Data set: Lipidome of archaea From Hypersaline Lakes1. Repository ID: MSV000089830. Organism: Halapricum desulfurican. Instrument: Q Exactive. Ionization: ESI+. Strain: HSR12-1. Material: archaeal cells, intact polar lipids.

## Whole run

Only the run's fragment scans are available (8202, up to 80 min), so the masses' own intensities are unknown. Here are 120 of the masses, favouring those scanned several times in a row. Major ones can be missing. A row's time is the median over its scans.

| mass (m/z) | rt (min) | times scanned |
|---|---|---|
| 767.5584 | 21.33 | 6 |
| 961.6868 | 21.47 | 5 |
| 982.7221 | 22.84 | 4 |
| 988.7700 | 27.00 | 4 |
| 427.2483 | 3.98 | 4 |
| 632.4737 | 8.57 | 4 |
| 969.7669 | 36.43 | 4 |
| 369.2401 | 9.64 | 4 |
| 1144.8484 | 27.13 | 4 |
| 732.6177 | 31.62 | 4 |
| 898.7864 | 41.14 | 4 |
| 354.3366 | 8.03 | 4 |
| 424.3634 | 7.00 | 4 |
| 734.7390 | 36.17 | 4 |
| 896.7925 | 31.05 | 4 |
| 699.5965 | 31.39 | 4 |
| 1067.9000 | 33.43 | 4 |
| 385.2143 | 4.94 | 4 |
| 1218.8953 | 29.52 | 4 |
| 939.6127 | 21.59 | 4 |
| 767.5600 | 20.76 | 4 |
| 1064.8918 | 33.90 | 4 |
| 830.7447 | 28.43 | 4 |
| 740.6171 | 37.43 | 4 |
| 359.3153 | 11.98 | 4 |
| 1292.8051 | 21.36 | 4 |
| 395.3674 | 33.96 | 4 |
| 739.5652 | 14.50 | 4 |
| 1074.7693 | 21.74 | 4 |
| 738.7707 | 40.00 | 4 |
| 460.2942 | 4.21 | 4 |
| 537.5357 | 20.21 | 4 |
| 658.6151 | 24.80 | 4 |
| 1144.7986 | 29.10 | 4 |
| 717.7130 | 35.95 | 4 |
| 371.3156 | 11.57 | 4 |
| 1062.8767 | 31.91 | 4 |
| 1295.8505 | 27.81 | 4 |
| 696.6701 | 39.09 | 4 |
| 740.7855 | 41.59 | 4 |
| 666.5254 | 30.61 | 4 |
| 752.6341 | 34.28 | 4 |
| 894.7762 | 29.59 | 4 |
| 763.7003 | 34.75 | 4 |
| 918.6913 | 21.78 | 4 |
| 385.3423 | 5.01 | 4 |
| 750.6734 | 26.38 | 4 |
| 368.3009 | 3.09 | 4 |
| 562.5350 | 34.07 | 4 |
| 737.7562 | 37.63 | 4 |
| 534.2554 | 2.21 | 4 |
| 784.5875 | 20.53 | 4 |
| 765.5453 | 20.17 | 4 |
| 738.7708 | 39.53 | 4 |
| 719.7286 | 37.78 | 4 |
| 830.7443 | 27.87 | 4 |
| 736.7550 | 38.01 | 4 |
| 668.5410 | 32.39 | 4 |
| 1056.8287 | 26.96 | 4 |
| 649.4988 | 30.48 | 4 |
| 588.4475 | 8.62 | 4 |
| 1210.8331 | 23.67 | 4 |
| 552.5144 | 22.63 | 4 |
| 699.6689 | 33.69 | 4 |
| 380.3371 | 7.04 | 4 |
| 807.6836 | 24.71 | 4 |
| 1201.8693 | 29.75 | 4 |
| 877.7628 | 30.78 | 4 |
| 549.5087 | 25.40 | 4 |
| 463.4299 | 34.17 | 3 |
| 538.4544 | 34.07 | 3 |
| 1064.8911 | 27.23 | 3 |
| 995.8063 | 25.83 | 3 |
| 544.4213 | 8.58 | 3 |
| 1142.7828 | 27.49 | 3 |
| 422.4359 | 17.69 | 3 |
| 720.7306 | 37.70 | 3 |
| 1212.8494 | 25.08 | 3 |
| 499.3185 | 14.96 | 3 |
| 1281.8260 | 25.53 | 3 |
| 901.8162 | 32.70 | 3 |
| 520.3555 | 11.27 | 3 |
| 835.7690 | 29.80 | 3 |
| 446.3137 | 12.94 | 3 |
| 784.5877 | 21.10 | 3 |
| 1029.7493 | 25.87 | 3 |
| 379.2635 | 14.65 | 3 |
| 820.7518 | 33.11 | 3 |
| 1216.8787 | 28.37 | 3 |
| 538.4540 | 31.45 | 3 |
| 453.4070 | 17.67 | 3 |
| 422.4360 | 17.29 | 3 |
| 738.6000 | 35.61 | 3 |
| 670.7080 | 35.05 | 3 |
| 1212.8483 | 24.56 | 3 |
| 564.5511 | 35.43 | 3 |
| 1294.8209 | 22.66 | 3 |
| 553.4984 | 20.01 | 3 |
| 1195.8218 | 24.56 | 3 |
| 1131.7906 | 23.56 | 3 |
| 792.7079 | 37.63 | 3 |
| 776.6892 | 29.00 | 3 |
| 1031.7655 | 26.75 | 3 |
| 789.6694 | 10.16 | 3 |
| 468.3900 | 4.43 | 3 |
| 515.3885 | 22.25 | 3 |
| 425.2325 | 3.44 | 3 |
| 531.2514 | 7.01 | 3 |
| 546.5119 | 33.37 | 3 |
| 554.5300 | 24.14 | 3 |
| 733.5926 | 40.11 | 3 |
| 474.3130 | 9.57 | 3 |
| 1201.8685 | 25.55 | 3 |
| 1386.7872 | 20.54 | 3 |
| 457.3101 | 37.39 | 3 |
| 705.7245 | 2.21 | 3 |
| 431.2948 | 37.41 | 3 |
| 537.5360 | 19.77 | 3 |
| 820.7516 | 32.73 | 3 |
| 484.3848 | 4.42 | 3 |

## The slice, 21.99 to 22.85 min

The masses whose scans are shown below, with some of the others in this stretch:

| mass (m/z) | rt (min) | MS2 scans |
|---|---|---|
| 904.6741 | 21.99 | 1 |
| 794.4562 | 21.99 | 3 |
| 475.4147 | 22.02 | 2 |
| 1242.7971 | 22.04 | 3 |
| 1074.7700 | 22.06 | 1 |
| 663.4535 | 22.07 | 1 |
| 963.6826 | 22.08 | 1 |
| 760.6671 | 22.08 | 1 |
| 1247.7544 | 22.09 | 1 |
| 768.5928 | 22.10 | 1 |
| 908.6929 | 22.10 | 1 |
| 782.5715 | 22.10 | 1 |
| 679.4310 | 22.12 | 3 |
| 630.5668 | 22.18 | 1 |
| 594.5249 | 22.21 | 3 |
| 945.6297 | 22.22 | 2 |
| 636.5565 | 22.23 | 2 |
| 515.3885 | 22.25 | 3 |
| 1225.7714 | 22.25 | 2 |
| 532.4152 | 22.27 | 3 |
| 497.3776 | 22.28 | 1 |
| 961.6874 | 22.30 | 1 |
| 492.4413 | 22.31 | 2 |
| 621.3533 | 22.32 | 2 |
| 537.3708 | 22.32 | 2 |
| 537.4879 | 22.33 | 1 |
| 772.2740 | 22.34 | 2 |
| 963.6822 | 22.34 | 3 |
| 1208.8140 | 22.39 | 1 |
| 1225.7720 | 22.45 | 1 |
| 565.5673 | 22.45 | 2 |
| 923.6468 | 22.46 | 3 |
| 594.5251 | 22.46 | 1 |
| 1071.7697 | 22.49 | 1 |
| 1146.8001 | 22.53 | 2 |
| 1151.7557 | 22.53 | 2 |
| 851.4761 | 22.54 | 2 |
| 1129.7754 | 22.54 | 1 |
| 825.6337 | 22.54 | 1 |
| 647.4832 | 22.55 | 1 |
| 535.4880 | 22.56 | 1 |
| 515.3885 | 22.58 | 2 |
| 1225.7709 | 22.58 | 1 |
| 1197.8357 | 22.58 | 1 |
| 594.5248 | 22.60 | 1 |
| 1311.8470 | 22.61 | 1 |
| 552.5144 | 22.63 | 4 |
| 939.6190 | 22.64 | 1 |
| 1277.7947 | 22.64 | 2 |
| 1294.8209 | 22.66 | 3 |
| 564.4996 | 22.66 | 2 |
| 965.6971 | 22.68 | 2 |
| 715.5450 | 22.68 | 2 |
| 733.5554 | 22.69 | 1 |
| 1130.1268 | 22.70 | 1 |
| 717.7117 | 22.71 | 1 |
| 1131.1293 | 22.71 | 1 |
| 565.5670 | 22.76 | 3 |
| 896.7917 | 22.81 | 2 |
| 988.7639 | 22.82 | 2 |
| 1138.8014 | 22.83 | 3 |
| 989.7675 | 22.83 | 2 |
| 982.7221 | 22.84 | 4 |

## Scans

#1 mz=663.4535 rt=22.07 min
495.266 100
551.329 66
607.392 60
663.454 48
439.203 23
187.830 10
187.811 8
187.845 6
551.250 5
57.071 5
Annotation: [M+H]+ of C42H63O4P, probably Tris(2,4-di-tert-butylphenyl)phosphate, CC(C)(C)c1ccc(OP(=O)(Oc2ccc(C(C)(C)C)cc2C(C)(C)C)Oc2ccc(C(C)(C)C)cc2C(C)(C)C)c(C(C)(C)C)c1.

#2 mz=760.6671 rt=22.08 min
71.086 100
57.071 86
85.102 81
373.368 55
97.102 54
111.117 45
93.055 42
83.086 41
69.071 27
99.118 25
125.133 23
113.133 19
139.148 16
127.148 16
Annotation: Small ions: 139.148 C10H19+, 127.148 C9H19+, 125.133 C9H17+, 113.133 C8H17+, 111.117 C8H15+, 99.118 C7H15+, 97.102 C7H13+, 93.055 C3H9O3+, 85.102 C6H13+, 83.086 C6H11+, 71.086 C5H11+.

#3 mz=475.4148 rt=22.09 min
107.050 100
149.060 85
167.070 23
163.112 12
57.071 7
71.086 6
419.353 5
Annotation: Composition C31H55O3+; not identified further. Confidence 1.00. Class: Fatty Acyls.
Peaks: 57.071 C4H9+; 71.086 C5H11+; 107.050 C7H7O+; 149.060 C9H9O2+; 163.112 C11H15O+; 167.070 C9H11O3+; 419.353 C27H47O3+

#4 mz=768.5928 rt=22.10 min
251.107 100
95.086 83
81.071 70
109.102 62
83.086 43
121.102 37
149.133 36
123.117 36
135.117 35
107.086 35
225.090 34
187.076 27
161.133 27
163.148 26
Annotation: C51H78NO4+; most likely C51H74O4 as [M+NH4]+. No structure assigned. Confidence 0.75.
Peaks: 81.071 C6H9+; 83.086 C6H11+; 95.086 C7H11+; 107.086 C8H11+; 109.102 C8H13+; 121.102 C9H13+; 123.117 C9H15+; 135.117 C10H15+; 149.133 C11H17+; 161.133 C12H17+; 163.148 C12H19+; 187.076 C12H11O2+

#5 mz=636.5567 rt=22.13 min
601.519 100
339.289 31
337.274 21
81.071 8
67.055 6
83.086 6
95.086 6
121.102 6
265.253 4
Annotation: [M+NH4]+ of DG 18:1_18:2, C39H70O5 (rule-based lipid annotation).
Peaks: 67.055 C5H7+; 81.071 C6H9+; 83.086 C6H11+; 95.086 C7H11+; 121.102 C9H13+; 265.253 C18H33O+

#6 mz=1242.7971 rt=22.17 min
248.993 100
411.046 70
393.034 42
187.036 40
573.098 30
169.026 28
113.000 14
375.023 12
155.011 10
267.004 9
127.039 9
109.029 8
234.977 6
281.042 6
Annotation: Small ions: 127.039 C6H7O3+, 109.029 C6H5O2+.

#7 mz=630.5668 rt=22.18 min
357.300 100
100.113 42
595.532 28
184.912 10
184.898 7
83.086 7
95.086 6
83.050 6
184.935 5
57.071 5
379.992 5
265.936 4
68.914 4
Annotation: Composition C37H76NO6+; not identified further.

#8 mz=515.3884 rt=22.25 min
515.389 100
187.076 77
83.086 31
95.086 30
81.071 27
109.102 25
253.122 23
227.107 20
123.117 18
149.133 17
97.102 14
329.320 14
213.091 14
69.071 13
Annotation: Small ions: 123.117 C9H15+, 109.102 C8H13+, 97.102 C7H13+, 95.086 C7H11+, 83.086 C6H11+, 81.071 C6H9+, 69.071 C5H9+.

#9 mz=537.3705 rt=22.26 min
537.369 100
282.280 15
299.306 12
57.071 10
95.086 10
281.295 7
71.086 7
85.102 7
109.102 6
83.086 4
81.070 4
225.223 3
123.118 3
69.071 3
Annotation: Small ions: 123.118 C9H15+, 109.102 C8H13+, 95.086 C7H11+, 85.102 C6H13+, 83.086 C6H11+, 81.070 C6H9+, 71.086 C5H11+, 69.071 C5H9+.

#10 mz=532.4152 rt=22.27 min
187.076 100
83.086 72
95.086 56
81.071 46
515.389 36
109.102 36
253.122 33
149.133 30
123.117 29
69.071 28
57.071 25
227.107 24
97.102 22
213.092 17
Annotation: Mass differences fit NH3 to 515.389. Candidate ion formulas, none certain: C36H54NO2+, score 0.79. If C36H54NO2+: assigned product ions: 515.389 C36H51O2+, 213.092 C14H13O2+, 187.076 C12H11O2+, 149.133 C11H17+, 123.117 C9H15+, 109.102 C8H13+, 97.102 C7H13+, 95.086 C7H11+, 83.086 C6H11+, 81.071 C6H9+, 69.071 C5H9+, 57.071 C4H9+.

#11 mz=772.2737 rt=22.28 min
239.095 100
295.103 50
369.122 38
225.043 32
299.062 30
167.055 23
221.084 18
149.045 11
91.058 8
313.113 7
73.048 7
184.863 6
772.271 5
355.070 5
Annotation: Likely siloxane background ion. Confidence 0.95.

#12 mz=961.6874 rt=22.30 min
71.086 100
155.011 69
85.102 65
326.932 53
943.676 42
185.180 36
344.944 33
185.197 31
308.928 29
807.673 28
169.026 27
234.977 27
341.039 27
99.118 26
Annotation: Small ions: 99.118 C7H15+, 85.102 C6H13+.

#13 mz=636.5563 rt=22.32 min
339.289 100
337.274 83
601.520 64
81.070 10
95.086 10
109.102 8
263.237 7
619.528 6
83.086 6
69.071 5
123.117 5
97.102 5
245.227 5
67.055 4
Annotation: The fragments point to diacylglycerol: DG 18:1_18:2, C39H70O5, [M+NH4]+.
Peaks: 67.055 C5H7+; 69.071 C5H9+; 81.070 C6H9+; 83.086 C6H11+; 95.086 C7H11+; 97.102 C7H13+; 109.102 C8H13+; 123.117 C9H15+; 245.227 C18H29+; 263.237 C18H31O+

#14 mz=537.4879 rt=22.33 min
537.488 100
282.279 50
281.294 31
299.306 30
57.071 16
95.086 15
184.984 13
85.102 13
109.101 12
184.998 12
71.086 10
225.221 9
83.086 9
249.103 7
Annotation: Composition C34H65O4+; not identified further. A better scan would help confirm this.

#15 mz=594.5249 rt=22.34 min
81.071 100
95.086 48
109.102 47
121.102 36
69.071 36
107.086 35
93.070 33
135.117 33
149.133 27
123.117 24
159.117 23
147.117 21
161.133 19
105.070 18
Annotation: C40H68NO2+; most likely C40H64O2 as [M+NH4]+. No structure assigned. Confidence 0.82.
Peaks: 69.071 C5H9+; 81.071 C6H9+; 93.070 C7H9+; 95.086 C7H11+; 105.070 C8H9+; 107.086 C8H11+; 109.102 C8H13+; 121.102 C9H13+; 123.117 C9H15+; 135.117 C10H15+; 147.117 C11H15+; 149.133 C11H17+; 159.117 C12H15+; 161.133 C12H17+

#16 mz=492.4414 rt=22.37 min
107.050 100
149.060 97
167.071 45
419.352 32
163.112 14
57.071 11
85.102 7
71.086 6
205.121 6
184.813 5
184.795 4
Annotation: Tentatively octadecyl 3-(3-tert-butyl-4-hydroxyphenyl)propanoate, CCCCCCCCCCCCCCCCCCOC(=O)CCc1ccc(O)c(C(C)(C)C)c1 or a related isomer (C31H54O3, [M+NH4]+). Confidence 0.52.
Peaks: 57.071 C4H9+; 71.086 C5H11+; 85.102 C6H13+; 107.050 C7H7O+; 149.060 C9H9O2+; 163.112 C11H15O+; 167.071 C9H11O3+
Chance of each structure for C31H54O3 [M+NH4]+: octadecyl 3-(3-tert-butyl-4-hydroxyphenyl)propanoate, CCCCCCCCCCCCCCCCCCOC(=O)CCc1ccc(O)c(C(C)(C)C)c1, p=0.41; tetradecyl 3-(3,5-ditert-butyl-4-hydroxyphenyl)propanoate, CCCCCCCCCCCCCCOC(=O)CCc1cc(C(C)(C)C)c(O)c(C(C)(C)C)c1, p=0.04; something else, p=0.55

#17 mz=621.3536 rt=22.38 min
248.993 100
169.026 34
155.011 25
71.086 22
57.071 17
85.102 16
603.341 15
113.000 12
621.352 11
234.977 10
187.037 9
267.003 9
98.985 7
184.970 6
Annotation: C27H59O11P2+; most likely C27H58O11P2 as [M+H]+. No structure assigned. Confidence 0.94.
Peaks: 57.071 C4H9+; 71.086 C5H11+; 85.102 C6H13+; 98.985 H4O4P+; 113.000 CH6O4P+; 155.011 C3H8O5P+; 169.026 C4H10O5P+; 187.037 C4H12O6P+; 234.977 C3H9O8P2+; 248.993 C4H11O8P2+; 267.003 C4H13O9P2+; 621.352 precursor

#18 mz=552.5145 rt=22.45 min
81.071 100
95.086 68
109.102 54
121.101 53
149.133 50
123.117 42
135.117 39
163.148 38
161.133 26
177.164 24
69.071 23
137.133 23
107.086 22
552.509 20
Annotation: Composition C38H66NO+; not identified further. Confidence 0.92.
Peaks: 69.071 C5H9+; 81.071 C6H9+; 95.086 C7H11+; 107.086 C8H11+; 109.102 C8H13+; 121.101 C9H13+; 123.117 C9H15+; 135.117 C10H15+; 137.133 C10H17+; 149.133 C11H17+; 161.133 C12H17+; 163.148 C12H19+; 177.164 C13H21+

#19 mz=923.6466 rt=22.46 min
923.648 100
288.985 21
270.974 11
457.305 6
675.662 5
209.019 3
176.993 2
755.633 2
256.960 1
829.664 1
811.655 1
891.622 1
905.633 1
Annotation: Composition C47H98NaO11P2+; not identified further.

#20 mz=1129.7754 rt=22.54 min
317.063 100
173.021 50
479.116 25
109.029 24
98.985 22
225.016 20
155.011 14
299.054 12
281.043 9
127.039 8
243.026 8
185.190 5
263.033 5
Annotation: Small ions: 127.039 C6H7O3+, 109.029 C6H5O2+.

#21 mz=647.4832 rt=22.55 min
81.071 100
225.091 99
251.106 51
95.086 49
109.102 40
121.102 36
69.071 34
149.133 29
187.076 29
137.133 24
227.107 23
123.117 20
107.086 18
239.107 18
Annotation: Ion formula probably C46H63O2+. Confidence 0.58.
Peaks: 69.071 C5H9+; 81.071 C6H9+; 95.086 C7H11+; 107.086 C8H11+; 109.102 C8H13+; 121.102 C9H13+; 123.117 C9H15+; 137.133 C10H17+; 149.133 C11H17+; 187.076 C12H11O2+; 225.091 C15H13O2+; 227.107 C15H15O2+; 239.107 C16H15O2+

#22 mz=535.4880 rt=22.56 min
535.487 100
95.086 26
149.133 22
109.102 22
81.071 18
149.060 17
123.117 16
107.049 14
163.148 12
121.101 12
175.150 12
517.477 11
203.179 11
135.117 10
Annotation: Ion formula probably C38H63O+. Confidence 0.55.
Peaks: 81.071 C6H9+; 95.086 C7H11+; 107.049 C7H7O+; 109.102 C8H13+; 121.101 C9H13+; 123.117 C9H15+; 135.117 C10H15+; 149.133 C11H17+; 163.148 C12H19+; 175.150 C13H19+; 535.487 precursor

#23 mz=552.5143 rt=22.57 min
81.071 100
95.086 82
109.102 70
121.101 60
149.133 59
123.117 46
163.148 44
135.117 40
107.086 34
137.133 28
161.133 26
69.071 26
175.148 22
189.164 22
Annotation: Composition C38H66NO+; not identified further. Confidence 0.92.
Peaks: 69.071 C5H9+; 81.071 C6H9+; 95.086 C7H11+; 107.086 C8H11+; 109.102 C8H13+; 121.101 C9H13+; 123.117 C9H15+; 135.117 C10H15+; 137.133 C10H17+; 149.133 C11H17+; 161.133 C12H17+; 163.148 C12H19+; 175.148 C13H19+; 189.164 C14H21+

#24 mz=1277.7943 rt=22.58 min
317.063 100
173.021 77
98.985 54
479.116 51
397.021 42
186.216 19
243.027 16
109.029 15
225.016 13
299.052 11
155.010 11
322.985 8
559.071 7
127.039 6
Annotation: Small ions: 127.039 C6H7O3+, 109.029 C6H5O2+.

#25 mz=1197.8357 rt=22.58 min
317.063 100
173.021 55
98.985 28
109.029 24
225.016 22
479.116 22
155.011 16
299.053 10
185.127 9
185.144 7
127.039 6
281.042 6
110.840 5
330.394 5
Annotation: Small ions: 127.039 C6H7O3+, 109.029 C6H5O2+.

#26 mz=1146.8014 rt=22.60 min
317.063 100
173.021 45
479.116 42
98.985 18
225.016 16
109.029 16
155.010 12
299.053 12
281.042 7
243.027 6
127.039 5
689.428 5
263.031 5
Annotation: Small ions: 127.039 C6H7O3+, 109.029 C6H5O2+.

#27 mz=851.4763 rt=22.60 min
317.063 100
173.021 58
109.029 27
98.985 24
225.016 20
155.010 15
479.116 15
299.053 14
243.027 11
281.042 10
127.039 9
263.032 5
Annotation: Small ions: 127.039 C6H7O3+, 109.029 C6H5O2+.

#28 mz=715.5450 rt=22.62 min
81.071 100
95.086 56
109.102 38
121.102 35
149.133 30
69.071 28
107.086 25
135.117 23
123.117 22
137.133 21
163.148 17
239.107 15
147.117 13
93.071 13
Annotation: Ion formula probably C51H71O2+. Confidence 0.63.
Peaks: 69.071 C5H9+; 81.071 C6H9+; 93.071 C7H9+; 95.086 C7H11+; 107.086 C8H11+; 109.102 C8H13+; 121.102 C9H13+; 123.117 C9H15+; 135.117 C10H15+; 137.133 C10H17+; 147.117 C11H15+; 149.133 C11H17+; 163.148 C12H19+

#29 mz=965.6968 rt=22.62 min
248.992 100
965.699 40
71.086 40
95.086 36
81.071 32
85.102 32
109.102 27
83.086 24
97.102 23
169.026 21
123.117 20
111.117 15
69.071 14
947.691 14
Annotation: Mass differences fit H2O to 947.691. Small ions: 123.117 C9H15+, 111.117 C8H15+, 109.102 C8H13+, 97.102 C7H13+, 95.086 C7H11+, 85.102 C6H13+, 83.086 C6H11+, 81.071 C6H9+, 71.086 C5H11+.

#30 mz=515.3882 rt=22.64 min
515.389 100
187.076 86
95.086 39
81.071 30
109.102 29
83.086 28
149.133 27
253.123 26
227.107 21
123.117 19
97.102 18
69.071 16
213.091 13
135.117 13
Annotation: Small ions: 149.133 C11H17+, 123.117 C9H15+, 109.102 C8H13+, 97.102 C7H13+, 95.086 C7H11+, 83.086 C6H11+, 81.071 C6H9+.

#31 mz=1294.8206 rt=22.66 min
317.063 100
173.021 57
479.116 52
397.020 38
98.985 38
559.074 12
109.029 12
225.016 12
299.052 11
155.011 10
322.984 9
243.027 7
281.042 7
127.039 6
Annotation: Small ions: 127.039 C6H7O3+, 109.029 C6H5O2+.

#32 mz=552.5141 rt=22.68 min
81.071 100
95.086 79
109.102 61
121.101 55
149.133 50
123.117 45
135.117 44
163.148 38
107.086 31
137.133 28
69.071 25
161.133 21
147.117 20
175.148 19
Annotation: Composition C38H66NO+; not identified further. Confidence 0.92.
Peaks: 69.071 C5H9+; 81.071 C6H9+; 95.086 C7H11+; 107.086 C8H11+; 109.102 C8H13+; 121.101 C9H13+; 123.117 C9H15+; 135.117 C10H15+; 137.133 C10H17+; 147.117 C11H15+; 149.133 C11H17+; 161.133 C12H17+; 163.148 C12H19+; 175.148 C13H19+

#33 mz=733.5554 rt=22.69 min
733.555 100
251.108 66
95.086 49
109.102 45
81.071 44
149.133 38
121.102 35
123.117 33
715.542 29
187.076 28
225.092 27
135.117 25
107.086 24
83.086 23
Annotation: Ion formula probably C51H73O3+. Confidence 0.77.
Peaks: 81.071 C6H9+; 83.086 C6H11+; 95.086 C7H11+; 107.086 C8H11+; 109.102 C8H13+; 121.102 C9H13+; 123.117 C9H15+; 135.117 C10H15+; 149.133 C11H17+; 187.076 C12H11O2+; 225.092 C15H13O2+; 251.108 C17H15O2+; 733.555 precursor

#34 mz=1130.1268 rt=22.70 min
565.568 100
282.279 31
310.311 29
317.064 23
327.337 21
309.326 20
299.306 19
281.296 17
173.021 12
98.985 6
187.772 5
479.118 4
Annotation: Composition C72H145N4O4+; not identified further. Another ion of the same compound would help confirm this.

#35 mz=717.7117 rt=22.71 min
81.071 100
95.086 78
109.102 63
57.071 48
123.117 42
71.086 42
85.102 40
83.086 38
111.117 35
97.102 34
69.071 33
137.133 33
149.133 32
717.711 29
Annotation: Candidate ion formulas, none certain: C48H93O3+, score 0.54. The first would be C48H92O3 as [M+H]+. If C48H93O3+: assigned product ions: 149.133 C11H17+, 137.133 C10H17+, 123.117 C9H15+, 111.117 C8H15+, 109.102 C8H13+, 97.102 C7H13+, 95.086 C7H11+, 85.102 C6H13+, 83.086 C6H11+, 81.071 C6H9+, 71.086 C5H11+, 69.071 C5H9+, 57.071 C4H9+.

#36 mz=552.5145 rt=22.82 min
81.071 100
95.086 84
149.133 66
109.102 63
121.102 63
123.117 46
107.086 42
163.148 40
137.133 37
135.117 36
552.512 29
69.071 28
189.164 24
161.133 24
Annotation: Composition C38H66NO+; not identified further. Confidence 0.92.
Peaks: 69.071 C5H9+; 81.071 C6H9+; 95.086 C7H11+; 107.086 C8H11+; 109.102 C8H13+; 121.102 C9H13+; 123.117 C9H15+; 135.117 C10H15+; 137.133 C10H17+; 149.133 C11H17+; 161.133 C12H17+; 163.148 C12H19+; 189.164 C14H21+; 552.512 precursor

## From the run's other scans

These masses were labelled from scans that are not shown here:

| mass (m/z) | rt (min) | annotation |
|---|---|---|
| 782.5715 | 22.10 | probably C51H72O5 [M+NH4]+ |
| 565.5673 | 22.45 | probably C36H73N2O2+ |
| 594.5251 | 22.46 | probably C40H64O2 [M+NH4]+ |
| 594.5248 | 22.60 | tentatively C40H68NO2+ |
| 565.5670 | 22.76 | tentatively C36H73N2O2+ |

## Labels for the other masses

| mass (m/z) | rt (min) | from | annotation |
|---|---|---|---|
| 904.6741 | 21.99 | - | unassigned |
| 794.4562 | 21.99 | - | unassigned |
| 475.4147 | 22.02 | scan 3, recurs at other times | C31H55O3+ (perhaps background, or a peak's tail) |
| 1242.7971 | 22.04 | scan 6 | unassigned |
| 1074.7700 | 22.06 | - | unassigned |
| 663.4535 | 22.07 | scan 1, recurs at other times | likely Tris(2,4-di-tert-butylphenyl)phosphate, C42H63O4P [M+H]+, usually a lab contaminant (perhaps background, or a peak's tail) |
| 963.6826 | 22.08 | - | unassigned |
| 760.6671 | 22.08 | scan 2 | unassigned |
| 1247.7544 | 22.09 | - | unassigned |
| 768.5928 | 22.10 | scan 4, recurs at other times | probably C51H74O4 [M+NH4]+ (perhaps background, or a peak's tail) |
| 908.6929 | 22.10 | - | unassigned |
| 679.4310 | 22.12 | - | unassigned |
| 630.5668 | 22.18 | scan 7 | probably C37H76NO6+ |
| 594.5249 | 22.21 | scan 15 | probably C40H64O2 [M+NH4]+ |
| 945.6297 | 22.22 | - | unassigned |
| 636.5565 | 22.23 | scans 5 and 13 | DG 18:1_18:2, C39H70O5 [M+NH4]+ |
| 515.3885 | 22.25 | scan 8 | unassigned |
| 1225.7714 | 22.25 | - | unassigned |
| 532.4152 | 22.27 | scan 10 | unassigned |
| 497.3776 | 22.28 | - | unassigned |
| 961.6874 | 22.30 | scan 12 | unassigned |
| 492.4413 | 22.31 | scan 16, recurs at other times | tentatively octadecyl 3-(3-tert-butyl-4-hydroxyphenyl)propanoate or an isomer, C31H54O3 [M+NH4]+, usually a lab contaminant (perhaps background, or a peak's tail) |
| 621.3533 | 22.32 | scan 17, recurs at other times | probably C27H58O11P2 [M+H]+ (perhaps background, or a peak's tail) |
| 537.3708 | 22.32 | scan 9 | unassigned |
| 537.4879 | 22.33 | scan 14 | probably C34H65O4+ |
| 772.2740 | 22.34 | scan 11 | probably a siloxane background ion |
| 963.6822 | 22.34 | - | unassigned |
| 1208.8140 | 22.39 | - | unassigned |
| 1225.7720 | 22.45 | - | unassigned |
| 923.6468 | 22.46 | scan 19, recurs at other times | probably C47H98NaO11P2+ (perhaps background, or a peak's tail) |
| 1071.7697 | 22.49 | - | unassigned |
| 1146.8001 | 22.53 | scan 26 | unassigned |
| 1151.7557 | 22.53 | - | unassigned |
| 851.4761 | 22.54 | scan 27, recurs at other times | unassigned (perhaps background, or a peak's tail) |
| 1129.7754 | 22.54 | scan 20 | unassigned |
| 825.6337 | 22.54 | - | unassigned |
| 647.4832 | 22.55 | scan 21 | tentatively C46H63O2+ |
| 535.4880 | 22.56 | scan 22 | tentatively C38H63O+ |
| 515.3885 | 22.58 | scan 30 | unassigned |
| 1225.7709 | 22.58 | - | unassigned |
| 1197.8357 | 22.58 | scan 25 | unassigned |
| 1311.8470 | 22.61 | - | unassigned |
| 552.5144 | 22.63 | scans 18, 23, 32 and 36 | C38H66NO+ |
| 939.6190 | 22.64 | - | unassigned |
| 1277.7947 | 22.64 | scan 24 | unassigned |
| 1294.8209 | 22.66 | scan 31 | unassigned |
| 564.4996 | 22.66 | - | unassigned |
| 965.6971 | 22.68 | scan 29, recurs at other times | unassigned (perhaps background, or a peak's tail) |
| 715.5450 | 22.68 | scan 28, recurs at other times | tentatively C51H71O2+ (perhaps background, or a peak's tail) |
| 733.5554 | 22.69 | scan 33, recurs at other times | tentatively C51H73O3+ (perhaps background, or a peak's tail) |
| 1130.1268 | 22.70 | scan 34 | probably C72H145N4O4+ |
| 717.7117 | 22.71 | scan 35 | unassigned |
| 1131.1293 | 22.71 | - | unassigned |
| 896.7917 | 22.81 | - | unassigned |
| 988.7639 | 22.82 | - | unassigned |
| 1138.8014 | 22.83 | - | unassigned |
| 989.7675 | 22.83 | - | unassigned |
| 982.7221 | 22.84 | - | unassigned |